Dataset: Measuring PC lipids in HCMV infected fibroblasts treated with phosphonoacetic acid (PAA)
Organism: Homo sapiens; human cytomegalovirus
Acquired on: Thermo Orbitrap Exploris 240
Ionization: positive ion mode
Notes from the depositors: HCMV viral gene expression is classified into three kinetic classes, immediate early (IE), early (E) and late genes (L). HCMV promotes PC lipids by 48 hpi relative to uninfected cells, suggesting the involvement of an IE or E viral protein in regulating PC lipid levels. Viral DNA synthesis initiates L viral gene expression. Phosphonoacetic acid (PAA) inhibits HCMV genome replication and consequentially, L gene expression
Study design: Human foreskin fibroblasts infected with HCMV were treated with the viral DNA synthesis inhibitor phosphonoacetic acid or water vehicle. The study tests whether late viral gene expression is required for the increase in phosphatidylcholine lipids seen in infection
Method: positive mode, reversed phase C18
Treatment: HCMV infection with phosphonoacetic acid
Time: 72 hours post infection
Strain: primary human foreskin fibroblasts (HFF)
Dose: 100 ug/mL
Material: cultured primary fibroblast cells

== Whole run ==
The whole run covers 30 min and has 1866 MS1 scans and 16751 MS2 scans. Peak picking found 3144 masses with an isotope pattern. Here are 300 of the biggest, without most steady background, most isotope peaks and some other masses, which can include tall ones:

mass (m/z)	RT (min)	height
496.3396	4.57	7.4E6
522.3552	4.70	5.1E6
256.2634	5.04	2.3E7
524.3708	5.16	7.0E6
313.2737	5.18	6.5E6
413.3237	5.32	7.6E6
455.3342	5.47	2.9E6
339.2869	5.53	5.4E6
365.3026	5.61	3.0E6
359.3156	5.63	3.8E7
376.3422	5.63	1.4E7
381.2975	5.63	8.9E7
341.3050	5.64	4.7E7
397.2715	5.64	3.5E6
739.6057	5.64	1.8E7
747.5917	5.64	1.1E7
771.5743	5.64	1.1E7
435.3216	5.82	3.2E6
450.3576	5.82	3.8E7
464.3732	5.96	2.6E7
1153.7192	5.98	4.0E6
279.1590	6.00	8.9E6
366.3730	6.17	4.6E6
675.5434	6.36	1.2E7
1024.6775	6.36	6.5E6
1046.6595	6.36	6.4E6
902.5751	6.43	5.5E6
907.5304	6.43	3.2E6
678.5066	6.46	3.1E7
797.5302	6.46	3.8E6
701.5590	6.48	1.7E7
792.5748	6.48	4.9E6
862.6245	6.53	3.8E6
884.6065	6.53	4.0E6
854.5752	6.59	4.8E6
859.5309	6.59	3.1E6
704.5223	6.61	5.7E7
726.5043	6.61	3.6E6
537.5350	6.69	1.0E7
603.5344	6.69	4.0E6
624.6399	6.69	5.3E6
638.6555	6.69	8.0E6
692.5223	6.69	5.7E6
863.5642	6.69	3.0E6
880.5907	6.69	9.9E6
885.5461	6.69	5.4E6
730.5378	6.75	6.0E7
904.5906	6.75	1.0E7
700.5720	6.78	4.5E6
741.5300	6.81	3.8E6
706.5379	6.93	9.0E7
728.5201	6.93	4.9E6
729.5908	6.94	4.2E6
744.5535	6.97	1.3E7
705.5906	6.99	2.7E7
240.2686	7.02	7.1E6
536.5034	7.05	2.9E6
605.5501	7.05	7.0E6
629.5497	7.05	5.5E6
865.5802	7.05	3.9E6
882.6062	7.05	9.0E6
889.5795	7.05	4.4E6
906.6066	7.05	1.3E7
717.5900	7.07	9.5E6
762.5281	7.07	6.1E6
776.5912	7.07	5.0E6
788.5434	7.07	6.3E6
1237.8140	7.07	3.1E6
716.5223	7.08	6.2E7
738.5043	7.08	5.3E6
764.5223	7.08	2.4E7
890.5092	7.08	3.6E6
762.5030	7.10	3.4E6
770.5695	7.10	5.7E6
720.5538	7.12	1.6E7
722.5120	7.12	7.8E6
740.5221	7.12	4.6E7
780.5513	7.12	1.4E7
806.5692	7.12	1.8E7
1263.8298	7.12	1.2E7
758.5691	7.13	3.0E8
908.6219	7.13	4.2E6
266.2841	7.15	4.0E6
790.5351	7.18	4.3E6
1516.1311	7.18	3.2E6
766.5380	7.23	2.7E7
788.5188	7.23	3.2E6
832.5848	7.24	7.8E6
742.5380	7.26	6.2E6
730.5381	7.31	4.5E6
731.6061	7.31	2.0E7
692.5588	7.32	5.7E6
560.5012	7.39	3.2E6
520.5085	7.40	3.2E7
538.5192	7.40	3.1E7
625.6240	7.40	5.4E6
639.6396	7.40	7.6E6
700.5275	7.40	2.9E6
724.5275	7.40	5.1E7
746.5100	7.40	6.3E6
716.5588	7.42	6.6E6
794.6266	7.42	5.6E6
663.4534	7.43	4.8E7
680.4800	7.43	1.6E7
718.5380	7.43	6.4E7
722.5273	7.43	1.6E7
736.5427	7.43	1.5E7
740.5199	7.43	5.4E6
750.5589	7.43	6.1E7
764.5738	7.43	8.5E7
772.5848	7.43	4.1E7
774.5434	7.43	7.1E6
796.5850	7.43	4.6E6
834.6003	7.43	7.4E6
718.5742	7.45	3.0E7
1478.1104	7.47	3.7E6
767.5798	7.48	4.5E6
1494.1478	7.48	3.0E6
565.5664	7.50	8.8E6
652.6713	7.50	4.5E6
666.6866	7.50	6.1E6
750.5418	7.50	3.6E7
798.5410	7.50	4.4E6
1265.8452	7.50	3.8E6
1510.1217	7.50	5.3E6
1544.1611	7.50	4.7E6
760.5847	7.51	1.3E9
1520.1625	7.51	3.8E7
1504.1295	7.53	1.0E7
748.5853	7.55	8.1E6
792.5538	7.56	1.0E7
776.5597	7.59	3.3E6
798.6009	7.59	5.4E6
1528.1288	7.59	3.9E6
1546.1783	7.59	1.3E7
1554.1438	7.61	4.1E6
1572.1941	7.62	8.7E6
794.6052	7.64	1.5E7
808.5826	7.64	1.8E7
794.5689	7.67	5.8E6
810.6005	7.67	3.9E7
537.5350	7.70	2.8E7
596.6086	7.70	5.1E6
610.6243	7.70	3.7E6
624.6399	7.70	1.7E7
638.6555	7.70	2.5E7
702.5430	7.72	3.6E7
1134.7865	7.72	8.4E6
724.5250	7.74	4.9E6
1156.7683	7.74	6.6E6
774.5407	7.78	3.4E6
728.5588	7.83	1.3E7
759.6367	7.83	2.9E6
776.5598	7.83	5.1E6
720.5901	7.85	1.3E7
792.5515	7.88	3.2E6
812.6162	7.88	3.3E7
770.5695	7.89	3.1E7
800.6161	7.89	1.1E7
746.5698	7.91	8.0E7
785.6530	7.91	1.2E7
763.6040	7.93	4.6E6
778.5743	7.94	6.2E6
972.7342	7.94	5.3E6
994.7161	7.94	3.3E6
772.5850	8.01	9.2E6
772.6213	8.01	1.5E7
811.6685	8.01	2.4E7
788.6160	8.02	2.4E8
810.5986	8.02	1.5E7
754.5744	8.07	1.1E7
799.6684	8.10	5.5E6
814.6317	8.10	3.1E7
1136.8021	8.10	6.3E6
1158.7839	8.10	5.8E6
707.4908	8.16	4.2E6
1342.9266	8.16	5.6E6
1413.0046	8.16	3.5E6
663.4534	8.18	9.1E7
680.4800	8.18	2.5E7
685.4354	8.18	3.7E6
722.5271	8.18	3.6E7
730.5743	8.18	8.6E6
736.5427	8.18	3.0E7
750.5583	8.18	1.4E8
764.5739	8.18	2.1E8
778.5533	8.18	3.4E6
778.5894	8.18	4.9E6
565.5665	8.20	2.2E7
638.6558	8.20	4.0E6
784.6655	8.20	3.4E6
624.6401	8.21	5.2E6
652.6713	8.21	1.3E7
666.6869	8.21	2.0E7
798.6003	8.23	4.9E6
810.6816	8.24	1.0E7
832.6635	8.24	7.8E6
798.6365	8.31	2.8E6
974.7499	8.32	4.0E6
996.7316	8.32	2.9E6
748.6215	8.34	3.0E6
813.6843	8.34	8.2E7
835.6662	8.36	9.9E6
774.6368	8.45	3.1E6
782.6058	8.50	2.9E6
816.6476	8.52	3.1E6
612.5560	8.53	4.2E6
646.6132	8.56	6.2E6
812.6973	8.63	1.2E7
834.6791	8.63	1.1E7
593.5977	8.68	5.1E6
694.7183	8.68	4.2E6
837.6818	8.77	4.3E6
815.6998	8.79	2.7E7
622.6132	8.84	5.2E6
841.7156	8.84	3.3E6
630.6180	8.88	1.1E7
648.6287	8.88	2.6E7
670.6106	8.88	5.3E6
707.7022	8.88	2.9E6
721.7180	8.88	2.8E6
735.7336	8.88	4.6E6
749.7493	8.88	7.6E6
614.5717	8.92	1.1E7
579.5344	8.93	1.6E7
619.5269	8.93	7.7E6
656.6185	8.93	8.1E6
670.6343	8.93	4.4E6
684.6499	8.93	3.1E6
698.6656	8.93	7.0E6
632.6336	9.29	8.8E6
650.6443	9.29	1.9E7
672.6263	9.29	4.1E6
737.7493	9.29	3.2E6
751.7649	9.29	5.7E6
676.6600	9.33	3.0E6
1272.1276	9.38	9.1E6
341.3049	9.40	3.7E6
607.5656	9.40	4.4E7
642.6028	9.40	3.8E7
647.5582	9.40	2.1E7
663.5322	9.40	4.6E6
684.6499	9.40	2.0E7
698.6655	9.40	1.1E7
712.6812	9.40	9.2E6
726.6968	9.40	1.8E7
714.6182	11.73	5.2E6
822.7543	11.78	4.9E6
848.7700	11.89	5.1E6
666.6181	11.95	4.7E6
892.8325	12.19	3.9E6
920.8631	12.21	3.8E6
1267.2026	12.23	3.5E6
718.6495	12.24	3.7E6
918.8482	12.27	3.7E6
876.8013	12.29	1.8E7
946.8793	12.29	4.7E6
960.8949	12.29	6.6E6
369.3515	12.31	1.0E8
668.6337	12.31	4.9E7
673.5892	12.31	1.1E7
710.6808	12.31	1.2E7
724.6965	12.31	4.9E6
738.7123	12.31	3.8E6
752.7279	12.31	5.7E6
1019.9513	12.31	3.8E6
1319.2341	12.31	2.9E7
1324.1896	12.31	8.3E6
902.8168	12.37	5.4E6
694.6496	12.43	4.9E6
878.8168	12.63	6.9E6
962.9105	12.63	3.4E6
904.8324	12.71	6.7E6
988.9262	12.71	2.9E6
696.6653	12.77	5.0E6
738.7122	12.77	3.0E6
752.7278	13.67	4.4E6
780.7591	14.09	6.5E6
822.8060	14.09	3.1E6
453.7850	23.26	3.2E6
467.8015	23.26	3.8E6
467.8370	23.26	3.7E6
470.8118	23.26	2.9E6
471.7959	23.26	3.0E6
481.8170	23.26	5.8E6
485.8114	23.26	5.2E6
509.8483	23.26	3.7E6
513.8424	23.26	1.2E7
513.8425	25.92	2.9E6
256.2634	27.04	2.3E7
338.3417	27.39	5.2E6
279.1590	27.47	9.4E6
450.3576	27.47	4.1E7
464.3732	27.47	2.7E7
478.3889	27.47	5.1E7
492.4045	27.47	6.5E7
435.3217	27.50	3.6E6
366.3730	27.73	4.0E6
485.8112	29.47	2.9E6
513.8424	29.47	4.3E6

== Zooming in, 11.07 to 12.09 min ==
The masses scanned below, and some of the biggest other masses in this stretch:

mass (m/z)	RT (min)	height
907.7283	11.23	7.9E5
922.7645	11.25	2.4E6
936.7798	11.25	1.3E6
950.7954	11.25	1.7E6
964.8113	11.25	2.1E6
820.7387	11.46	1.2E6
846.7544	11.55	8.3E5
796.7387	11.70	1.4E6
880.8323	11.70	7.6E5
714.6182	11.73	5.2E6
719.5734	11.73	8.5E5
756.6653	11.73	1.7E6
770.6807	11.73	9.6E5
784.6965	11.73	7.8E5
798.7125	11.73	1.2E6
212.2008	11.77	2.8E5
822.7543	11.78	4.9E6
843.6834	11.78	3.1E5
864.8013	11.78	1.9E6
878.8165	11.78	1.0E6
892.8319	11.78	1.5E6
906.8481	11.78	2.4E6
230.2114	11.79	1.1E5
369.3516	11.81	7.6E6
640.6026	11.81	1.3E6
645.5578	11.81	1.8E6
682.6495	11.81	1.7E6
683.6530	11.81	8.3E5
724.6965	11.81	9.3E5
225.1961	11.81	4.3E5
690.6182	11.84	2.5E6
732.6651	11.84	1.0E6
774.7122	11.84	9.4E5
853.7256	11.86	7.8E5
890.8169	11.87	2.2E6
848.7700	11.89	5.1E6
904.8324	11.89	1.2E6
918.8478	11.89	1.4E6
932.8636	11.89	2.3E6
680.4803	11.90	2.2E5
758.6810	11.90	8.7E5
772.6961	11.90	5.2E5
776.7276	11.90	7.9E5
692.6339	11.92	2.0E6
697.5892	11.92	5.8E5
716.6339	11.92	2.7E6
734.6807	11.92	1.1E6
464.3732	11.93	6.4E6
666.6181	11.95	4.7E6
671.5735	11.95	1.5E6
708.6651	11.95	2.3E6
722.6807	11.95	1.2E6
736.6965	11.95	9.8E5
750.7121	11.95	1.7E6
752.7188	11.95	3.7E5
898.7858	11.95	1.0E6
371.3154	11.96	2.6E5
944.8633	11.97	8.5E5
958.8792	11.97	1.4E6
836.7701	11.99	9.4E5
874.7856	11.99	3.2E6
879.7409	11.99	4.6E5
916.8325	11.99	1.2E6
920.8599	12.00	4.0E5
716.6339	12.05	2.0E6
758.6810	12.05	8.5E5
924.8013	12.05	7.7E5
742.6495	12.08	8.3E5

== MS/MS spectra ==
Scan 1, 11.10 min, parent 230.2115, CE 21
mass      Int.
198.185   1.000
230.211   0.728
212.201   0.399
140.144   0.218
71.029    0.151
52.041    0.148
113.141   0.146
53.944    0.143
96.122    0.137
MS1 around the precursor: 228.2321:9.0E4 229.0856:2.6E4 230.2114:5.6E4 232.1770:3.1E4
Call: Likely formula C13H27NO2 ([M+H]+, ion C13H28NO2+). (p = 0.86)

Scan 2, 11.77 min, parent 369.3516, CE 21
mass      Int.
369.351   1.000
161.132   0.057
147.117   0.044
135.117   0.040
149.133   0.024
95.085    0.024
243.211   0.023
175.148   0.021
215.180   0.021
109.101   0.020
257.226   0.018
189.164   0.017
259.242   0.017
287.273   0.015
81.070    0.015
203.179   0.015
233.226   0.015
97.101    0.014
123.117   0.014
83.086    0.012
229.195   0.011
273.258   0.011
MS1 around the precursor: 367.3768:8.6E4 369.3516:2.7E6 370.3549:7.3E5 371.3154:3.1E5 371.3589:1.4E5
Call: Ion formula C27H45+; adduct and structure open. (p = 1.00) Likely class: Steroids and steroid derivatives. Possibly formed in the source.

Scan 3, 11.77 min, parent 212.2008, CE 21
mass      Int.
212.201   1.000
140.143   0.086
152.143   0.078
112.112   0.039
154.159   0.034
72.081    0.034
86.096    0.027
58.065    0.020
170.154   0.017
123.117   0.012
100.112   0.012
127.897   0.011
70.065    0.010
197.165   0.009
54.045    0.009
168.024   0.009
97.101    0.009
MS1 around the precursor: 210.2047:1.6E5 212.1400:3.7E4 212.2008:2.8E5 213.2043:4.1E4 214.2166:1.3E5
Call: Ion formula C13H26NO+; adduct and structure open. (p = 0.99)

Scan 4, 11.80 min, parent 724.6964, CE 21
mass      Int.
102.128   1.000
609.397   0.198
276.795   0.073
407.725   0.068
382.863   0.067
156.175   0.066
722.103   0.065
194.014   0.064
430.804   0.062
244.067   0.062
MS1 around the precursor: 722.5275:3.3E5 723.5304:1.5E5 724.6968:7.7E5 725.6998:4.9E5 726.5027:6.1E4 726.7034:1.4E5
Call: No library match. Ranked ion formulas (unconfirmed): C49H90NO2+ 0.59.

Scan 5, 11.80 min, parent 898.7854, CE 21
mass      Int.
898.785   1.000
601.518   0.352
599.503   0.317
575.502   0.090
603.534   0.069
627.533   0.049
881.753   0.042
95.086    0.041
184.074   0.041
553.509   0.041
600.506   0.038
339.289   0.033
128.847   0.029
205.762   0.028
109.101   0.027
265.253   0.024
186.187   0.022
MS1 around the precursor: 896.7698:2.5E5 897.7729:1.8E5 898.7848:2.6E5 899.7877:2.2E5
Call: Level 3: TG 54:5 | C57H100O6 | [M+NH4]+.

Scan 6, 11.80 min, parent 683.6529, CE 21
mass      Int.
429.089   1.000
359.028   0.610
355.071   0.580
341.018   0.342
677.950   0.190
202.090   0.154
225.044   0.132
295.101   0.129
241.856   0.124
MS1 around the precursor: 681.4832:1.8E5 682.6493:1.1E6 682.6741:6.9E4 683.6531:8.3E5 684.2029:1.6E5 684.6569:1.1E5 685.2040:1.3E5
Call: Likely siloxane background ion. (p = 0.95)

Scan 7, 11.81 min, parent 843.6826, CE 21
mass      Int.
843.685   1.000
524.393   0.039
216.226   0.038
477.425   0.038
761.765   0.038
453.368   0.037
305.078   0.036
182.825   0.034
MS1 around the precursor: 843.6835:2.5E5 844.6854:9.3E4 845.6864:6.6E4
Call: Ion formula C51H96KO6+; adduct and structure open. This ion alone may not settle the call.

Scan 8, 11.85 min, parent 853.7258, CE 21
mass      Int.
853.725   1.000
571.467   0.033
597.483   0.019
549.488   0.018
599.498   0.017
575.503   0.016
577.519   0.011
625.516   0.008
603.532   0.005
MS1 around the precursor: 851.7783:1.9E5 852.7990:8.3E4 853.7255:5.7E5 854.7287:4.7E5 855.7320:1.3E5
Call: Fragment formulas: 625.516 C39H70NaO4+, 577.519 C37H69O4+, 575.503 C37H67O4+, 549.488 C35H65O4+. Ion formula C53H98NaO6+; adduct and structure open.

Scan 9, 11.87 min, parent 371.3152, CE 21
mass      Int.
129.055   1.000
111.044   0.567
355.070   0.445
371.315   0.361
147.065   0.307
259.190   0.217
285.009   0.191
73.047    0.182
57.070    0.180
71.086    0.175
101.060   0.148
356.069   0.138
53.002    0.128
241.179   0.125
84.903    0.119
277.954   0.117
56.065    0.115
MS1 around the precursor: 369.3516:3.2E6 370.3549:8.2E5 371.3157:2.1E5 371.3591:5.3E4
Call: Likely Di(2-ethylhexyl) adipate, CCCCC(CC)COC(=O)CCCCC(=O)OCC(CC)CCCC (C22H42O4, [M+H]+). (p = 0.89).
Structure candidates for C22H42O4 [M+H]+, most likely first: Di(2-ethylhexyl) adipate, CCCCC(CC)COC(=O)CCCCC(=O)OCC(CC)CCCC 0.89 | Dioctyl adipate, CCCCCCCCOC(=O)CCCCC(=O)OCCCCCCCC 0.03 | not listed 0.08

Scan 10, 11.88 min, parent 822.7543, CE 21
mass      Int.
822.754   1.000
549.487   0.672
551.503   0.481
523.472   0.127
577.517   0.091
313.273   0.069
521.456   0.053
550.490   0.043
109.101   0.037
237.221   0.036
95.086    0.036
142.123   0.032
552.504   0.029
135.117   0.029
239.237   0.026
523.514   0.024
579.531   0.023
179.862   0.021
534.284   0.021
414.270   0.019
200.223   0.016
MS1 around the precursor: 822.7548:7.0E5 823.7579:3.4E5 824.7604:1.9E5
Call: Lipid: TG 48:1 (C51H96O6, [M+NH4]+). Sum composition; the individual chains are not resolved.

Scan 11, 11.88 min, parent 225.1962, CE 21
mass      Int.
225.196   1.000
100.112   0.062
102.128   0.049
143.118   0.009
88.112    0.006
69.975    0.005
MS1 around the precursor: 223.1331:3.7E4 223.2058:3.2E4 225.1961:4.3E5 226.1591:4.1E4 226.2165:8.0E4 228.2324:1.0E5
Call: Fragment formulas: 143.118 C7H15N2O+, 102.128 C6H16N+, 100.112 C6H14N+, 88.112 C5H14N+. [M+H]+ of C13H24N2O: Dicyclohexylurea, O=C(NC1CCCCC1)NC1CCCCC1. (p = 0.92). Likely class: Organic carbonic acids and derivatives.
Structure candidates for C13H24N2O [M+H]+, most likely first: Dicyclohexylurea, O=C(NC1CCCCC1)NC1CCCCC1 0.92 | not listed 0.08

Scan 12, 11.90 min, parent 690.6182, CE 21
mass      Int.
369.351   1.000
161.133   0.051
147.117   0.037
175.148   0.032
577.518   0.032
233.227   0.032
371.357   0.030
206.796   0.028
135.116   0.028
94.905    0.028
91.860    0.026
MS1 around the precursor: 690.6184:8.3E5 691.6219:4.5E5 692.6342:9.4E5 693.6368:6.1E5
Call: CE 20:4, C47H76O2, [M+NH4]+; cholesteryl ester by its class-specific fragments. Double-bond position and branching are not determined.

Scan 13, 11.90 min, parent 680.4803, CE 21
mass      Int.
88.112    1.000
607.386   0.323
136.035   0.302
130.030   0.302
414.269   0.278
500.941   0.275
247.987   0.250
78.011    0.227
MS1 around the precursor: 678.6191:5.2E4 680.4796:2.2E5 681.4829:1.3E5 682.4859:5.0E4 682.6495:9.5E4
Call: Ion formula C42H67NO4P+; adduct and structure open. This ion alone may not settle the call. (p = 0.93)

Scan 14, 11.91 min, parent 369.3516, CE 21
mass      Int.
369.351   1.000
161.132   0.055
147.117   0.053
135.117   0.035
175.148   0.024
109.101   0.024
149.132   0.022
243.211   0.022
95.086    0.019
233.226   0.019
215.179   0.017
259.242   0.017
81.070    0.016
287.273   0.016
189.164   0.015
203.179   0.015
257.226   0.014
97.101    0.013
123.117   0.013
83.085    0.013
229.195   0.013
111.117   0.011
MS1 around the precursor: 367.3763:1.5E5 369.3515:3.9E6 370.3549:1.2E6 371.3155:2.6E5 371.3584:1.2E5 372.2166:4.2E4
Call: Assigned product ions: 161.132 C12H17+, 147.117 C11H15+. Ion formula C27H45+; adduct and structure open. (p = 1.00) Likely class: Steroids and steroid derivatives. Possibly formed in the source.

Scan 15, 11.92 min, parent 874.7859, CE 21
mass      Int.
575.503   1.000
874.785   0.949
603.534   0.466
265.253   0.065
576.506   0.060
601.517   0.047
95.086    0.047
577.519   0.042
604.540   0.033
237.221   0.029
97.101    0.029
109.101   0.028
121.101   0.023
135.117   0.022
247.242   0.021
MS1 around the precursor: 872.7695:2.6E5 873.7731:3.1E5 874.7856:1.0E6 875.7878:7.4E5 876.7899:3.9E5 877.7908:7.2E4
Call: triacylglycerol; TG 52:3; C55H100O6; [M+NH4]+. Sum composition; the individual chains are not resolved.

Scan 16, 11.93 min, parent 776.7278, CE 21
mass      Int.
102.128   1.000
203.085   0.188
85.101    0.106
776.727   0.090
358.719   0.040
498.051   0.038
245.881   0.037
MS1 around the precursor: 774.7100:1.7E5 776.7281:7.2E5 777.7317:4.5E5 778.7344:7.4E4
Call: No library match. No confident formula.

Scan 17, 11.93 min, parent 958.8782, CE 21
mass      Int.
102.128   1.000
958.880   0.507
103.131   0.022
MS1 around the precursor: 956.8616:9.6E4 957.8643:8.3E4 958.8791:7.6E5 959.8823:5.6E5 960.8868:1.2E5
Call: Best ion formula, uncertain: C61H116NO6+. A better scan would help confirm this. (p = 0.72)

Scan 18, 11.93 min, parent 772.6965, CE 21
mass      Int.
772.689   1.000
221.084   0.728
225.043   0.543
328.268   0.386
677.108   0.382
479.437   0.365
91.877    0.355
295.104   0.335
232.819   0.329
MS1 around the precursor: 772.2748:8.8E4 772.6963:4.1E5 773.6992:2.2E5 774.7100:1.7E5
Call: Best ion formula, uncertain: C51H91NNaO2+. This ion alone may not settle the call. Some main peaks are unassigned, so the spectrum may be mixed.

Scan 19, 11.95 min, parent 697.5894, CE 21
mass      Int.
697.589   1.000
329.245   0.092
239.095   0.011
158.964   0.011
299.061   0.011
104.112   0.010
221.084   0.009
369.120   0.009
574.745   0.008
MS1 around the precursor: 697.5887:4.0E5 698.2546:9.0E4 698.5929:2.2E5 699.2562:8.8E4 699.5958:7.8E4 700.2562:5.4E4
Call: Probably CE 20:3, C47H78O2, as [M+Na]+. This ion alone may not settle the call. (p = 0.85)

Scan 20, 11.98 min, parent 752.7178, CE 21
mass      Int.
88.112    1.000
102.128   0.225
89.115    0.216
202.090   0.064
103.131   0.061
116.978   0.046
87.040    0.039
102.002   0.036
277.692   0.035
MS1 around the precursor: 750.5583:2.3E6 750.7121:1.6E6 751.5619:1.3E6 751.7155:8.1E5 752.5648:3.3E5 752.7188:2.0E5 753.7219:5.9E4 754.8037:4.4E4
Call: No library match. No confident formula. The spectrum may be mixed.

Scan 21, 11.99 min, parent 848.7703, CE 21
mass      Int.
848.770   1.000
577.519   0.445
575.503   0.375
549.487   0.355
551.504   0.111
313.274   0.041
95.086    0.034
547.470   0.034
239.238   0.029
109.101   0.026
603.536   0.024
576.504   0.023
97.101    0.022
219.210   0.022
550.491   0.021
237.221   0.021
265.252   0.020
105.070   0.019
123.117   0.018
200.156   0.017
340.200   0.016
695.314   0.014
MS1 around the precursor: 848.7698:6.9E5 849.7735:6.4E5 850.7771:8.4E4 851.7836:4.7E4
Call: Level 3: TG 50:2 | C53H98O6 | [M+NH4]+. Only the total of carbons and double bonds is known.

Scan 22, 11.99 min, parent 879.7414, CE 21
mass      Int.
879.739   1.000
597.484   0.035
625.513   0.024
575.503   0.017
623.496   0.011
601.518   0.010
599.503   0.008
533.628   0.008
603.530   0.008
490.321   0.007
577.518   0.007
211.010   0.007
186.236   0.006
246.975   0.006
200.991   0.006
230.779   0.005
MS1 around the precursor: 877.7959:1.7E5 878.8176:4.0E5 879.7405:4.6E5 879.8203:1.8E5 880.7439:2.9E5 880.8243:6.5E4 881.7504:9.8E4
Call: Comes out with scan 15, and the two masses fit one molecule, C55H100O6, as [M+NH4]+ there and [M+Na]+ here. The ion is then C55H100NaO6+.

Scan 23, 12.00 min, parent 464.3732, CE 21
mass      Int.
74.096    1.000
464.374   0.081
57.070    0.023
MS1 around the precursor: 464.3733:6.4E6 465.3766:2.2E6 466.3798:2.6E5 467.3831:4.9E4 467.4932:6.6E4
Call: Best ion formula, uncertain: C28H50NO4+. (p = 0.78)

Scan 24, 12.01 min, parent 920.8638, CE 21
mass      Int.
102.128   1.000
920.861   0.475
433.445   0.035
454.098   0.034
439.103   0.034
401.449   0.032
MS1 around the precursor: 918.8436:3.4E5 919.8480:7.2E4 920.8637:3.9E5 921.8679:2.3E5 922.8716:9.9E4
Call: Ion formula C58H114NO6+; adduct and structure open. (p = 0.95)

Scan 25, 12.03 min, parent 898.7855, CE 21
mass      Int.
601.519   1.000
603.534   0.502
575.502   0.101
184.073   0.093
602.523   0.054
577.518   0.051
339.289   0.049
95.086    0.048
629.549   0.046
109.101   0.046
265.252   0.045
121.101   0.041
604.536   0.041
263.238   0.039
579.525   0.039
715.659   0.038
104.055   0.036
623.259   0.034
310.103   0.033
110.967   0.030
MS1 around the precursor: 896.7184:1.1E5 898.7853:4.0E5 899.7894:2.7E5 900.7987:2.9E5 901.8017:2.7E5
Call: Likely formula C57H100O6 ([M+NH4]+, ion C57H104NO6+). (p = 0.97)

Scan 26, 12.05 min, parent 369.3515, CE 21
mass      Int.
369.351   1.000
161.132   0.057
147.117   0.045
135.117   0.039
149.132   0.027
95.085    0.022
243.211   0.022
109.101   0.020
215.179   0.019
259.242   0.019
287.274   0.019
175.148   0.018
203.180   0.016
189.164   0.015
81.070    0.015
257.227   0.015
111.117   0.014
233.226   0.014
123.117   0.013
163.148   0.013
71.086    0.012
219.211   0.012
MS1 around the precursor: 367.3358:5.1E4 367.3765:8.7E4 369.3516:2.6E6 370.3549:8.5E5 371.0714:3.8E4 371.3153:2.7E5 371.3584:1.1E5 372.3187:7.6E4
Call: Ion formula C27H45+; adduct and structure open. (p = 1.00) Likely class: Steroids and steroid derivatives. Possibly formed in the source.

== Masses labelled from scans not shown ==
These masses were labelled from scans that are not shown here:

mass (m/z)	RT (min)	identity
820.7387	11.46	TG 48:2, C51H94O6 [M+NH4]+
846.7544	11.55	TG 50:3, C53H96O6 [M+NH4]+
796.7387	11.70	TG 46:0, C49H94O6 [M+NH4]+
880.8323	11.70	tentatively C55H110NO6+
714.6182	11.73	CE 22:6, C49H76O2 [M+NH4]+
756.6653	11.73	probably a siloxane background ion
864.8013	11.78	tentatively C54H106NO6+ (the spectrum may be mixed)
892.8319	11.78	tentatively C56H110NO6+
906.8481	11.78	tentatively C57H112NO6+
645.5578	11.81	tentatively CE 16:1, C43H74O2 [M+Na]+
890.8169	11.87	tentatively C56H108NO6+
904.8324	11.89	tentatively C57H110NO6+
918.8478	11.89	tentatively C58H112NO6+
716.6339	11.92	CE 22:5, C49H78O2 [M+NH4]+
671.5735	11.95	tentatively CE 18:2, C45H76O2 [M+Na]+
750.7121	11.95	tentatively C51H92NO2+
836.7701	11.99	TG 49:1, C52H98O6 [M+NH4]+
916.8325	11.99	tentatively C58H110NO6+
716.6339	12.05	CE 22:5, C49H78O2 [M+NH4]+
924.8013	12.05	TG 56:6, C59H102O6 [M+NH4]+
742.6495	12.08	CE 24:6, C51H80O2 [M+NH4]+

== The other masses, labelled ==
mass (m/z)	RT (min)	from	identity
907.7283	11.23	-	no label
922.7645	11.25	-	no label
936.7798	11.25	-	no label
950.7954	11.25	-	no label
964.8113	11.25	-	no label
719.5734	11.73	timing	probably [M+Na]+ of the molecule that gives 714.6182 (CE 22:6)
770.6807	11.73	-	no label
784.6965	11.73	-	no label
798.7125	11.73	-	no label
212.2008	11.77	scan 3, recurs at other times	C13H26NO+ (perhaps background, or a peak's tail)
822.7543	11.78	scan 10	TG 48:1, C51H96O6 [M+NH4]+
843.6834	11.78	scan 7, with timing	probably [M+K]+ of the molecule that gives 822.7543 (TG 48:1)
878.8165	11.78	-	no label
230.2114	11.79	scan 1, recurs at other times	probably C13H27NO2 [M+H]+ (perhaps background, or a peak's tail)
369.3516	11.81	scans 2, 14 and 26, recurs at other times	C27H45+ (perhaps background, or a peak's tail)
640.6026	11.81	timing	probably [M+NH4]+ of the molecule that gives 645.5578 (tentatively CE 16:1)
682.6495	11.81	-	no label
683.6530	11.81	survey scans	probably an isotope peak of 682.6495
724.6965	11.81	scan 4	no label
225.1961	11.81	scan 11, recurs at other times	Dicyclohexylurea, C13H24N2O [M+H]+, usually a lab contaminant (perhaps background, or a peak's tail)
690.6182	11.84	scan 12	CE 20:4, C47H76O2 [M+NH4]+
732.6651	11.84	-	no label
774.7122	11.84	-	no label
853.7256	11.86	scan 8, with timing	probably [M+Na]+ of the molecule that gives 848.7700 (TG 50:2)
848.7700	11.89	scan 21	TG 50:2, C53H98O6 [M+NH4]+
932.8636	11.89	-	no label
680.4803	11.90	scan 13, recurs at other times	probably C42H67NO4P+ (perhaps background, or a peak's tail)
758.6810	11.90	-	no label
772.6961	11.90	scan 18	tentatively C51H91NNaO2+ (the spectrum may be mixed)
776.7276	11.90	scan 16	no label
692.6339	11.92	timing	probably [M+NH4]+ of the molecule that gives 697.5892 (likely CE 20:3)
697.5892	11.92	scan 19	likely CE 20:3, C47H78O2 [M+Na]+
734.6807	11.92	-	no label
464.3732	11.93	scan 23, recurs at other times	tentatively C28H50NO4+ (perhaps background, or a peak's tail)
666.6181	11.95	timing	probably [M+NH4]+ of the molecule that gives 671.5735 (tentatively CE 18:2)
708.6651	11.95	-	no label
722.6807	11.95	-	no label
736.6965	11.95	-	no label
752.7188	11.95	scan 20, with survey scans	probably an isotope peak of 750.7121
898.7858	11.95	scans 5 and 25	TG 54:5, C57H100O6 [M+NH4]+
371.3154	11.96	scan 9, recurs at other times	likely Di(2-ethylhexyl) adipate, C22H42O4 [M+H]+, usually a lab contaminant (perhaps background, or a peak's tail)
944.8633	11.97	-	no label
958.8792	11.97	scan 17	tentatively C61H116NO6+
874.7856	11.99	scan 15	TG 52:3, C55H100O6 [M+NH4]+
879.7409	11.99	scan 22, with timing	probably [M+Na]+ of the molecule that gives 874.7856 (TG 52:3)
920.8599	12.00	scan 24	C58H114NO6+
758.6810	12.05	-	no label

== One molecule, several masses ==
- At 11.73 min, 2 masses probably come from one molecule, CE 22:6 (C49H76O2): 714.6182 [M+NH4]+ and 719.5734 [M+Na]+.
- At 11.78 min, 2 masses probably come from one molecule, TG 48:1 (C51H96O6): 822.7543 [M+NH4]+ and 843.6834 [M+K]+.
- At 11.81 min, 2 masses probably come from one molecule, tentatively CE 16:1 (C43H74O2): 645.5578 [M+Na]+ and 640.6026 [M+NH4]+.
- At 11.89 min, 2 masses probably come from one molecule, TG 50:2 (C53H98O6): 848.7700 [M+NH4]+ and 853.7256 [M+Na]+.
- At 11.92 min, 2 masses probably come from one molecule, likely CE 20:3 (C47H78O2): 697.5892 [M+Na]+ and 692.6339 [M+NH4]+.
- At 11.95 min, 2 masses probably come from one molecule, tentatively CE 18:2 (C45H76O2): 671.5735 [M+Na]+ and 666.6181 [M+NH4]+.
- At 11.99 min, 2 masses probably come from one molecule, TG 52:3 (C55H100O6): 874.7856 [M+NH4]+ and 879.7409 [M+Na]+.